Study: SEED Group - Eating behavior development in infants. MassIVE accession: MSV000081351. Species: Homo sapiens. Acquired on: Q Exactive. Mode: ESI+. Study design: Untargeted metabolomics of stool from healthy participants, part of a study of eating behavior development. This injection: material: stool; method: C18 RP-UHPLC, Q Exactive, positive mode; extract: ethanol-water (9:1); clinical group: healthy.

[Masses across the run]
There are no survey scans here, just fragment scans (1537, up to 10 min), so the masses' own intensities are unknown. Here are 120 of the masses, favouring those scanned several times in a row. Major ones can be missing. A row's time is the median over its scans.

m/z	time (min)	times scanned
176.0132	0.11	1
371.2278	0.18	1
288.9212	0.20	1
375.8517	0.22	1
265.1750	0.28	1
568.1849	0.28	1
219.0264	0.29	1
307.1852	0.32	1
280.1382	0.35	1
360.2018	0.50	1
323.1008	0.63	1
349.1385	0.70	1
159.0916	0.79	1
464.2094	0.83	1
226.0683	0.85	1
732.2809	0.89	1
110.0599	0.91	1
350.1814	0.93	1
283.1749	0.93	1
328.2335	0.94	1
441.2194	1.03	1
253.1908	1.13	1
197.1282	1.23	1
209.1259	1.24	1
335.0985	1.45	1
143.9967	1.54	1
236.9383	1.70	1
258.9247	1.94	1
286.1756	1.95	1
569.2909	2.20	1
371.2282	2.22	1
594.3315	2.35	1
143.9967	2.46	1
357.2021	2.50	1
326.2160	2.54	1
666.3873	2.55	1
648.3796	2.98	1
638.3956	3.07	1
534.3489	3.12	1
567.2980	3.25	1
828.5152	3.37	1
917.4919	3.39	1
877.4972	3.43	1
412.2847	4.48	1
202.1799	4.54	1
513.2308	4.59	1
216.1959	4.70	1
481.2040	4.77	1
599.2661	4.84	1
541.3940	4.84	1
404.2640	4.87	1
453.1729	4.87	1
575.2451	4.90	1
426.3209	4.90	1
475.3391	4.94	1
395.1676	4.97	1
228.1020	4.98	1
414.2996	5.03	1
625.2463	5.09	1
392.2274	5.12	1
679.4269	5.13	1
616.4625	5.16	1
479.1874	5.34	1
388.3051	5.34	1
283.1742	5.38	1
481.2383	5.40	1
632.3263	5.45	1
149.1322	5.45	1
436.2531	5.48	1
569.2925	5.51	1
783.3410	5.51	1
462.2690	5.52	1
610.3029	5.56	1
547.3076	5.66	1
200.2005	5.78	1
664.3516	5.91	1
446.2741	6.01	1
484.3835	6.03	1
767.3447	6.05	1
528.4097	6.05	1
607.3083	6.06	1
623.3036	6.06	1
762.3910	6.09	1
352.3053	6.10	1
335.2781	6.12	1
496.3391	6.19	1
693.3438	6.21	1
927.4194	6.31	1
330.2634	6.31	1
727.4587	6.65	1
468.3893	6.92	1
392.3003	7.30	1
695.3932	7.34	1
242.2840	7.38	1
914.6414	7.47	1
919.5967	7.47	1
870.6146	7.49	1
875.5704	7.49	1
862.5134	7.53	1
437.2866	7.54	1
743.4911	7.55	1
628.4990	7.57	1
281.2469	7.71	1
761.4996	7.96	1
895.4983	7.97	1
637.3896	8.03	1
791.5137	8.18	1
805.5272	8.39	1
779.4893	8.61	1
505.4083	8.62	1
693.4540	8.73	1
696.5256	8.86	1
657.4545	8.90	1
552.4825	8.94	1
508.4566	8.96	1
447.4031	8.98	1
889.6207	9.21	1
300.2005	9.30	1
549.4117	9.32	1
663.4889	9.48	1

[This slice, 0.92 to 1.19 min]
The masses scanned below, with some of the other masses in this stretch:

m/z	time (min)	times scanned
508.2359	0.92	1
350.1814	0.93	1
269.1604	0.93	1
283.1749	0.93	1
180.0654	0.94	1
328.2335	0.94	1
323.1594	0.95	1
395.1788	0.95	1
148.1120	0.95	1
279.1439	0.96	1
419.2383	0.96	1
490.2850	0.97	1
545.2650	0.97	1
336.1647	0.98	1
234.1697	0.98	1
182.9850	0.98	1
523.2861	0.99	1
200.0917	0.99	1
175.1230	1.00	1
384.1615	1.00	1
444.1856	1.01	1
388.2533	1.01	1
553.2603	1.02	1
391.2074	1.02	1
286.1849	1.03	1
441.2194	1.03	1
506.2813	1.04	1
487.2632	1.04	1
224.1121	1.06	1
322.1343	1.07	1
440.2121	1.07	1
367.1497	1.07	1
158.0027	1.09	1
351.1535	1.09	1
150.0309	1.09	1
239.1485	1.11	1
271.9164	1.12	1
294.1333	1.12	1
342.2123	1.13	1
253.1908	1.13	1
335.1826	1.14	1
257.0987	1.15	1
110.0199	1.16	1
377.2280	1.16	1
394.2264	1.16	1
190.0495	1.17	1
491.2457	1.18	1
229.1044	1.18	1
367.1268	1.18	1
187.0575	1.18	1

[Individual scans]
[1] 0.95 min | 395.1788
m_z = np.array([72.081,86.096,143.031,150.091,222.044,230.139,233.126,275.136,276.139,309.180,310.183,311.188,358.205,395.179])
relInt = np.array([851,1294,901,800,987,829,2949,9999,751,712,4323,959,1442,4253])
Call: Tentative composition C17H28N2NaO7+. Another ion of the same compound would help confirm this.
Peak formulas, by exact mass:
  395.179 precursor
  309.180 C16H25N2O4+
  275.136 C13H20N2NaO3+
  233.126 C11H18N2NaO2+
  230.139 C11H20NO4+
  150.091 C9H12NO+
  143.031 C4H8NaO4+
  86.096 C5H12N+
  72.081 C4H10N+

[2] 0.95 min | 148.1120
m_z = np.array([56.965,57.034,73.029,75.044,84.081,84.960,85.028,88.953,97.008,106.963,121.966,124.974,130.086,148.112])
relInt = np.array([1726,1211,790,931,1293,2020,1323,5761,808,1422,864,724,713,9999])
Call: Tentative composition C10H14N+. Much of the strong signal is not assigned to this ion.

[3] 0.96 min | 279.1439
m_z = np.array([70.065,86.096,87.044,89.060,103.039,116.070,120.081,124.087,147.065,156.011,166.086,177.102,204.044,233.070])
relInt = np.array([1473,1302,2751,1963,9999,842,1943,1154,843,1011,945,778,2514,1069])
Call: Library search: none. No confident formula. By mass alone: 124.087 C6H10N3+, 120.081 C8H10N+, 116.070 C5H10NO2+, 103.039 C4H7O3+, 89.060 C4H9O2+, 87.044 C4H7O2+, 86.096 C5H12N+, 70.065 C4H8N+.

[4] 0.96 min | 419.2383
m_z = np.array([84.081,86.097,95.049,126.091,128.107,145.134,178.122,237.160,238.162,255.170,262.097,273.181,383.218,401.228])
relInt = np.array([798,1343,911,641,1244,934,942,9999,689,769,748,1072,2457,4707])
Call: C19H35N2O8+; most likely C19H34N2O8 as [M+H]+. No structure assigned.
Peak formulas, by exact mass:
  401.228 C19H33N2O7+
  383.218 C19H31N2O6+
  273.181 C13H25N2O4+
  255.170 C13H23N2O3+
  237.160 C13H21N2O2+
  178.122 C11H16NO+
  145.134 C7H17N2O+
  128.107 C7H14NO+
  126.091 C7H12NO+
  95.049 C6H7O+
  86.097 C5H12N+
  84.081 C5H10N+

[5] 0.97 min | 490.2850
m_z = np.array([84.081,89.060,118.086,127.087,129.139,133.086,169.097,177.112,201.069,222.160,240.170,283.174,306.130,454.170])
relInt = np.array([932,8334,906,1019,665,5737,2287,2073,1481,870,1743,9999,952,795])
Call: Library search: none. No confident formula. By mass alone: 169.097 C8H13N2O2+, 129.139 C7H17N2+, 127.087 C6H11N2O+, 118.086 C5H12NO2+, 89.060 C4H9O2+, 84.081 C5H10N+.

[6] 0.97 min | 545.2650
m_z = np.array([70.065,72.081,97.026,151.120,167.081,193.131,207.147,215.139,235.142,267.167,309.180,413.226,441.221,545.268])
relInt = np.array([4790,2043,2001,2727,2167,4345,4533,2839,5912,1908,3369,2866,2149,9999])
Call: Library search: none. No confident formula. By mass alone: 167.081 C8H11N2O2+, 72.081 C4H10N+, 70.065 C4H8N+.

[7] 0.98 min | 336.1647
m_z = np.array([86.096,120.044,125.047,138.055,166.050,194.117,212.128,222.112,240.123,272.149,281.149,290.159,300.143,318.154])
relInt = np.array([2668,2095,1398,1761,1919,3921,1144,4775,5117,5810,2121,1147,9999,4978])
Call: C14H26NO8+; most likely C14H25NO8 as [M+H]+. No structure assigned.
Peak formulas, by exact mass:
  318.154 C14H24NO7+
  300.143 C14H22NO6+
  290.159 C13H24NO6+
  272.149 C13H22NO5+
  240.123 C12H18NO4+
  222.112 C12H16NO3+
  212.128 C11H18NO3+
  194.117 C11H16NO2+
  166.050 C8H8NO3+
  138.055 C7H8NO2+
  125.047 C6H7NO2+•
  120.044 C7H6NO+
  86.096 C5H12N+

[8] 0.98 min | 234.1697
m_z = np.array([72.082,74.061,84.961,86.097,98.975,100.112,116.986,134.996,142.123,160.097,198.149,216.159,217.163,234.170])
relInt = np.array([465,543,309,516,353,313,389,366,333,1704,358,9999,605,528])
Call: C11H24NO4+; most likely C11H23NO4 as [M+H]+. No structure assigned.
Peak formulas, by exact mass:
  234.170 precursor
  216.159 C11H22NO3+
  160.097 C7H14NO3+

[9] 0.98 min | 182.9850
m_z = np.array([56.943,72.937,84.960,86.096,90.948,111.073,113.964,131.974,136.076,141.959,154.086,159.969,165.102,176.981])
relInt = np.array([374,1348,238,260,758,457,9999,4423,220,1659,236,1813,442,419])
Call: Likely inorganic or metal-containing ion.

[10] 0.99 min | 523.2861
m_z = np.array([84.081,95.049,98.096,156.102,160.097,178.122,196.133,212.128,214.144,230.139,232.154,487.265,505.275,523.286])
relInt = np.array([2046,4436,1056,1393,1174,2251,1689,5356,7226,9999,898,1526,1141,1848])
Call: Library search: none. Tentative formulas, best first: C23H43N2O11+, score 0.85. The first would be C23H42N2O11 as [M+H]+. Under C23H43N2O11+: peaks explained: 505.275 C23H41N2O10+, 487.265 C23H39N2O9+, 232.154 C11H22NO4+, 230.139 C11H20NO4+, 214.144 C11H20NO3+, 212.128 C11H18NO3+, 196.133 C11H18NO2+, 178.122 C11H16NO+, 160.097 C7H14NO3+, 156.102 C8H14NO2+, 98.096 C6H12N+, 95.049 C6H7O+, 84.081 C5H10N+. Neutral losses: H2O to 505.275, 2 H2O to 487.265.

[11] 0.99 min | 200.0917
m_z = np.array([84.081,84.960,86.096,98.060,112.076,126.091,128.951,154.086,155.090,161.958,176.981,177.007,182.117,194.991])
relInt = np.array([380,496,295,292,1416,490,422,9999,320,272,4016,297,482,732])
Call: Ion formula C9H14NO4+; adduct and structure open.
Peak formulas, by exact mass:
  154.086 C8H12NO2+
  126.091 C7H12NO+
  112.076 C6H10NO+
Ranked candidates for C9H13NO4 [M+H]+:
  1-(2-oxopropanoyl)piperidine-2-carboxylic acid, CC(=O)C(=O)N1CCCCC1C(=O)O: 0.33
  1-(2-oxobutanoyl)pyrrolidine-2-carboxylic acid, CCC(=O)C(=O)N1CCCC1C(=O)O: 0.05
  none of these: 0.62

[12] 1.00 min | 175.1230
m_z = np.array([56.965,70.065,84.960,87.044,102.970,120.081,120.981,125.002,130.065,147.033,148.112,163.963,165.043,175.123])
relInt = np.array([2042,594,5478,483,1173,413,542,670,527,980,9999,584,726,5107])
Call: Tentative composition C11H15N2+.
Peak formulas, by exact mass:
  175.123 precursor
  148.112 C10H14N+
  130.065 C9H8N+
  120.081 C8H10N+
  70.065 C4H8N+
Ranked candidates:
  tocainide, Cc1cccc(C)c1NC(=O)C(C)N as [M+H-H2O]+: 0.26
  Cc1[nH]c2c(c1C(C)C#N)CCC2 as [M+H]+: 0.04
  none of these: 0.70

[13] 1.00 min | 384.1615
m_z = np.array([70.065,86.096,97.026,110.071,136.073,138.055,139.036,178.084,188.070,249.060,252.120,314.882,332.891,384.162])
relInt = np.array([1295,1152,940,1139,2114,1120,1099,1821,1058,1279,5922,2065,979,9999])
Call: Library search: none. No confident formula. Neutral losses: C5H8O4 to 252.120. By mass alone: 110.071 C5H8N3+, 86.096 C5H12N+, 70.065 C4H8N+.

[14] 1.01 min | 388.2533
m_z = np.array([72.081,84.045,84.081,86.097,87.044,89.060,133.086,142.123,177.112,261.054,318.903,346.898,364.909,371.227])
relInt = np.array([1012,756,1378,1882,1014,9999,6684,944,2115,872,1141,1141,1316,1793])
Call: Likely Octaethylene glycol, OCCOCCOCCOCCOCCOCCOCCOCCO (C16H34O9, [M+NH4]+).
Peak formulas, by exact mass:
  371.227 C16H35O9+
  177.112 C8H17O4+
  89.060 C4H9O2+
  87.044 C4H7O2+
Ranked candidates for C16H34O9 [M+NH4]+:
  Octaethylene glycol, OCCOCCOCCOCCOCCOCCOCCOCCO: 0.85
  none of these: 0.15

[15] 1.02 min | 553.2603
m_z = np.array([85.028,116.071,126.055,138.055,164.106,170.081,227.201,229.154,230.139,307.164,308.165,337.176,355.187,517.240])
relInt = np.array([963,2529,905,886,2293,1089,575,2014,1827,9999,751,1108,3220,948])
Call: Tentative composition C24H37N6O9+. This spectrum alone may not be enough to confirm it.
Peak formulas, by exact mass:
  517.240 C24H33N6O7+
  337.176 C17H25N2O5+
  307.164 C16H23N2O4+
  229.154 C11H21N2O3+
  227.201 C14H27O2+
  170.081 C8H12NO3+
  164.106 C10H14NO+
  138.055 C7H8NO2+
  126.055 C6H8NO2+
  116.071 C5H10NO2+
  85.028 C4H5O2+
Ranked candidates for C24H36N6O9 [M+H]+:
  NCC(=O)N1CCCC1C(=O)N1CC(O)CC1C(=O)NCC(=O)N1CCCC1C(=O)N1CC(O)CC1C(=O)O: 0.23
  none of these: 0.77

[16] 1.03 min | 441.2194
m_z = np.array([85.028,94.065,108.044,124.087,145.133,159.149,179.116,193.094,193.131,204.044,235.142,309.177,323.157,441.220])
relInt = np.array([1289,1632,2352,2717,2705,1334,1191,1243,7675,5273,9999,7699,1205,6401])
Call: Comes out with scan 4, and the two masses fit one molecule, C19H34N2O8, as [M+H]+ there and [M+Na]+ here. That would make the ion C19H34N2NaO8+.
Peak formulas, by exact mass:
  441.220 precursor
  323.157 C14H24N2NaO5+
  309.177 C14H26N2NaO4+
  235.142 C11H20N2NaO2+
  193.131 C9H18N2NaO+
  193.094 C8H14N2NaO2+
  179.116 C8H16N2NaO+
  159.149 C8H19N2O+
  145.133 C7H17N2O+
  108.044 C6H6NO+
  94.065 C6H8N+
  85.028 C4H5O2+

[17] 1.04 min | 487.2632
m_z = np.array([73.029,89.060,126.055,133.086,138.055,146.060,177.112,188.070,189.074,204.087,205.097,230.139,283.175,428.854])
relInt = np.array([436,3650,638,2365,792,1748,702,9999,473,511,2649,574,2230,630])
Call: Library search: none. Tentative formulas, best first: C23H39N2O9+, score 0.15. By mass alone: 138.055 C7H8NO2+, 126.055 C6H8NO2+, 89.060 C4H9O2+.

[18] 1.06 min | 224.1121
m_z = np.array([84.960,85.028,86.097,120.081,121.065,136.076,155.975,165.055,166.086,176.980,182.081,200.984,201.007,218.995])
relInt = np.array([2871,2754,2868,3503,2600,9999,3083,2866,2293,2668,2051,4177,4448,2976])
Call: Tentative composition C8H18NO6+. Another ion of the same compound would help confirm this. Much of the strong signal is not assigned to this ion.

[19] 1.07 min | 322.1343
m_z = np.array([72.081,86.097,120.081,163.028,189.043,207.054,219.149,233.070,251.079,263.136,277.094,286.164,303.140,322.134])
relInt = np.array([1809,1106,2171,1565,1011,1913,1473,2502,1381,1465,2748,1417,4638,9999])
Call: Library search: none. No confident formula. By mass alone: 120.081 C8H10N+, 86.097 C5H12N+, 72.081 C4H10N+.

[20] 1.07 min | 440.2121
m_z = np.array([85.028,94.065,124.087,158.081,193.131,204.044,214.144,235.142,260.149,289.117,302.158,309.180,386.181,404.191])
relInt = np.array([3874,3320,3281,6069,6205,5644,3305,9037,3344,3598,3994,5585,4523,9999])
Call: Tentative composition C18H34NO11+.
Peak formulas, by exact mass:
  404.191 C18H30NO9+
  386.181 C18H28NO8+
  302.158 C14H24NO6+
  260.149 C12H22NO5+
  214.144 C11H20NO3+
  158.081 C7H12NO3+
  94.065 C6H8N+
  85.028 C4H5O2+

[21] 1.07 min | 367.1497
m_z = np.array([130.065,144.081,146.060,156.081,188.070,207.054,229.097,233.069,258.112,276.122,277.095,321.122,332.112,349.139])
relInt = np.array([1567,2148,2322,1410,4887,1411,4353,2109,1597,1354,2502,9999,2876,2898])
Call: Likely 1-beta-D-Glucopyranosyl-L-tryptophan, NC(Cc1cn(C2OC(CO)C(O)C(O)C2O)c2ccccc12)C(=O)O or a close isomer (C17H22N2O7, [M+H]+).
Peak formulas, by exact mass:
  349.139 C17H21N2O6+
  332.112 C17H18NO6+
  321.122 C16H19NO6+•
  277.095 C14H15NO5+•
  276.122 C15H18NO4+
  258.112 C15H16NO3+
  229.097 C13H13N2O2+
  188.070 C11H10NO2+
  156.081 C11H10N+
  146.060 C9H8NO+
  144.081 C10H10N+
  130.065 C9H8N+
Ranked candidates for C17H22N2O7 [M+H]+:
  1-beta-D-Glucopyranosyl-L-tryptophan, NC(Cc1cn(C2OC(CO)C(O)C(O)C2O)c2ccccc12)C(=O)O: 0.33
  Tryptophan 2-C-mannoside, NC(Cc1c(C2OC(CO)C(O)C(O)C2O)[nH]c2ccccc12)C(=O)O: 0.06
  O=C(O)C1Cc2c([nH]c3ccccc23)C(C(O)C(O)C(O)C(O)CO)N1: 0.04
  none of these: 0.57

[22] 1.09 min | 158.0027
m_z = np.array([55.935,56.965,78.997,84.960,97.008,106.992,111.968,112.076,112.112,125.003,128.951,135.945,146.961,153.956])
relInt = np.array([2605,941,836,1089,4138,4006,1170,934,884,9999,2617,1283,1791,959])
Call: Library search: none. No confident formula.

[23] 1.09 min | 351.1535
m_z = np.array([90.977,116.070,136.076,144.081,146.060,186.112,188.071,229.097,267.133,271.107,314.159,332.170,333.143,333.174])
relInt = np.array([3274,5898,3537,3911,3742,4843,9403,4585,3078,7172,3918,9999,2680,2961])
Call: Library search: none. No confident formula. Neutral losses: H2O to 333.143. By mass alone: 144.081 C10H10N+, 136.076 C8H10NO+, 116.070 C5H10NO2+.

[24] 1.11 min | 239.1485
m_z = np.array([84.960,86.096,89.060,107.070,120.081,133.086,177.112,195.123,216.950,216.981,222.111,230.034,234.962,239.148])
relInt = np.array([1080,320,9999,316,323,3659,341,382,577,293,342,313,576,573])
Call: Likely pentaethylene glycol, OCCOCCOCCOCCOCCO (C10H22O6, [M+H]+).
Peak formulas, by exact mass:
  239.148 precursor
  89.060 C4H9O2+
Ranked candidates for C10H22O6 [M+H]+:
  pentaethylene glycol, OCCOCCOCCOCCOCCO: 0.85
  none of these: 0.15

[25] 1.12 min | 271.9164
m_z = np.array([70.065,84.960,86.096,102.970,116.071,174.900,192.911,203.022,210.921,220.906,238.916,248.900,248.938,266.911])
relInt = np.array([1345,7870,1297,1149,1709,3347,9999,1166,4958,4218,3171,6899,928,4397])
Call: Likely inorganic or metal-containing ion.

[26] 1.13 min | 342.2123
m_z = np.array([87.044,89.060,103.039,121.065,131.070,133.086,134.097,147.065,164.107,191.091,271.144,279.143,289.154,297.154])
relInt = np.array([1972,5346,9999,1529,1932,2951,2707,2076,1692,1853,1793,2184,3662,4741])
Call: Tentative composition C14H32NO8+.
Peak formulas, by exact mass:
  297.154 C12H25O8+
  279.143 C12H23O7+
  164.107 C10H14NO+
  147.065 C6H11O4+
  131.070 C6H11O3+
  121.065 C8H9O+
  103.039 C4H7O3+
  89.060 C4H9O2+
  87.044 C4H7O2+

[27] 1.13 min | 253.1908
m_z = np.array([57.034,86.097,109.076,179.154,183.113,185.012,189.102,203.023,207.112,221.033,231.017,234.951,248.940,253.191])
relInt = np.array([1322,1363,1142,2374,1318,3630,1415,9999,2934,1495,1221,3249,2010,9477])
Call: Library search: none. No confident formula. By mass alone: 109.076 C6H9N2+, 86.097 C5H12N+, 57.034 C3H5O+.

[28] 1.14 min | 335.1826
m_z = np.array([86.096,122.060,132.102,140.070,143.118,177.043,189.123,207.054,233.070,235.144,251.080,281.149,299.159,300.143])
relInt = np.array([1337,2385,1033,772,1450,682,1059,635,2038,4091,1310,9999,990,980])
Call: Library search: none. No confident formula. By mass alone: 143.118 C7H15N2O+, 140.070 C7H10NO2+, 132.102 C6H14NO2+, 122.060 C7H8NO+, 86.096 C5H12N+.

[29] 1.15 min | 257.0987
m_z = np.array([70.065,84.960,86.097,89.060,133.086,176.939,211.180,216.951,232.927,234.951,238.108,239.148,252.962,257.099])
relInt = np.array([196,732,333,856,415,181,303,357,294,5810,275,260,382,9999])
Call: Tentative composition C10H18NaO6+. Another ion of the same compound would help confirm this.

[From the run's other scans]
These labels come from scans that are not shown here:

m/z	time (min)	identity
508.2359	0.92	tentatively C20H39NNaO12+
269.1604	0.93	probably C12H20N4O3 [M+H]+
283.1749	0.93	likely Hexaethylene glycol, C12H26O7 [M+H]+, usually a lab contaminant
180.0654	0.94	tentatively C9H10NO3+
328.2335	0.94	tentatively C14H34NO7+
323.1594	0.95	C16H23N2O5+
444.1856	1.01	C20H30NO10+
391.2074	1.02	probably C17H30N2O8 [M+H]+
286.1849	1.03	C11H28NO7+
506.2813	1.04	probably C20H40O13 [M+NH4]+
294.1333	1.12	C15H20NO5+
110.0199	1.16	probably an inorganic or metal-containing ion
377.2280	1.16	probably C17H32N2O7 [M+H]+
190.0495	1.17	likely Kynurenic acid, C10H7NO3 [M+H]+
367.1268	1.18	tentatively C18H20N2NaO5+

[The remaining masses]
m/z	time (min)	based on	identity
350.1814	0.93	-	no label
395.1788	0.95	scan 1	tentatively C17H28N2NaO7+
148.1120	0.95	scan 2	tentatively C10H14N+ (the spectrum may be mixed)
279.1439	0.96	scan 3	no label
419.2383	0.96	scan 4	probably C19H34N2O8 [M+H]+
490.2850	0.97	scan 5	no label
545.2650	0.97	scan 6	no label
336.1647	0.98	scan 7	probably C14H25NO8 [M+H]+
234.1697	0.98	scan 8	probably C11H23NO4 [M+H]+
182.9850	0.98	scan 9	probably an inorganic or metal-containing ion
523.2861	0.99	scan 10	no label
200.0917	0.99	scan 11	C9H14NO4+
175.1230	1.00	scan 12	tentatively C11H15N2+
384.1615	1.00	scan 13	no label
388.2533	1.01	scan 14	likely Octaethylene glycol, C16H34O9 [M+NH4]+, usually a lab contaminant
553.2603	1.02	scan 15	tentatively C24H37N6O9+
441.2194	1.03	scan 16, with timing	probably [M+Na]+ of the molecule that gives 419.2383 (C19H34N2O8)
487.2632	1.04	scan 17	no label
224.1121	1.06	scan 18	tentatively C8H18NO6+ (the spectrum may be mixed)
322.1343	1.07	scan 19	no label
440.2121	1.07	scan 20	tentatively C18H34NO11+
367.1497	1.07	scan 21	likely 1-beta-D-Glucopyranosyl-L-tryptophan or an isomer, C17H22N2O7 [M+H]+
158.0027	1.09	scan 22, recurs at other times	no label (perhaps background, or a peak's tail)
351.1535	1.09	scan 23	no label
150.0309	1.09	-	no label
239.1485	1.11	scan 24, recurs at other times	likely pentaethylene glycol, C10H22O6 [M+H]+, usually a lab contaminant (perhaps background, or a peak's tail)
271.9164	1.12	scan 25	probably an inorganic or metal-containing ion
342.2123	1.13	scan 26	tentatively C14H32NO8+
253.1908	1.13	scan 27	no label
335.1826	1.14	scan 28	no label
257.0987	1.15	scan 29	tentatively C10H18NaO6+
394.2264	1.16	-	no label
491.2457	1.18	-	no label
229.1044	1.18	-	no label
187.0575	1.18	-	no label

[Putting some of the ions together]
- At 0.96 min, 2 masses probably come from one molecule, C19H34N2O8: 419.2383 [M+H]+ and 441.2194 [M+Na]+.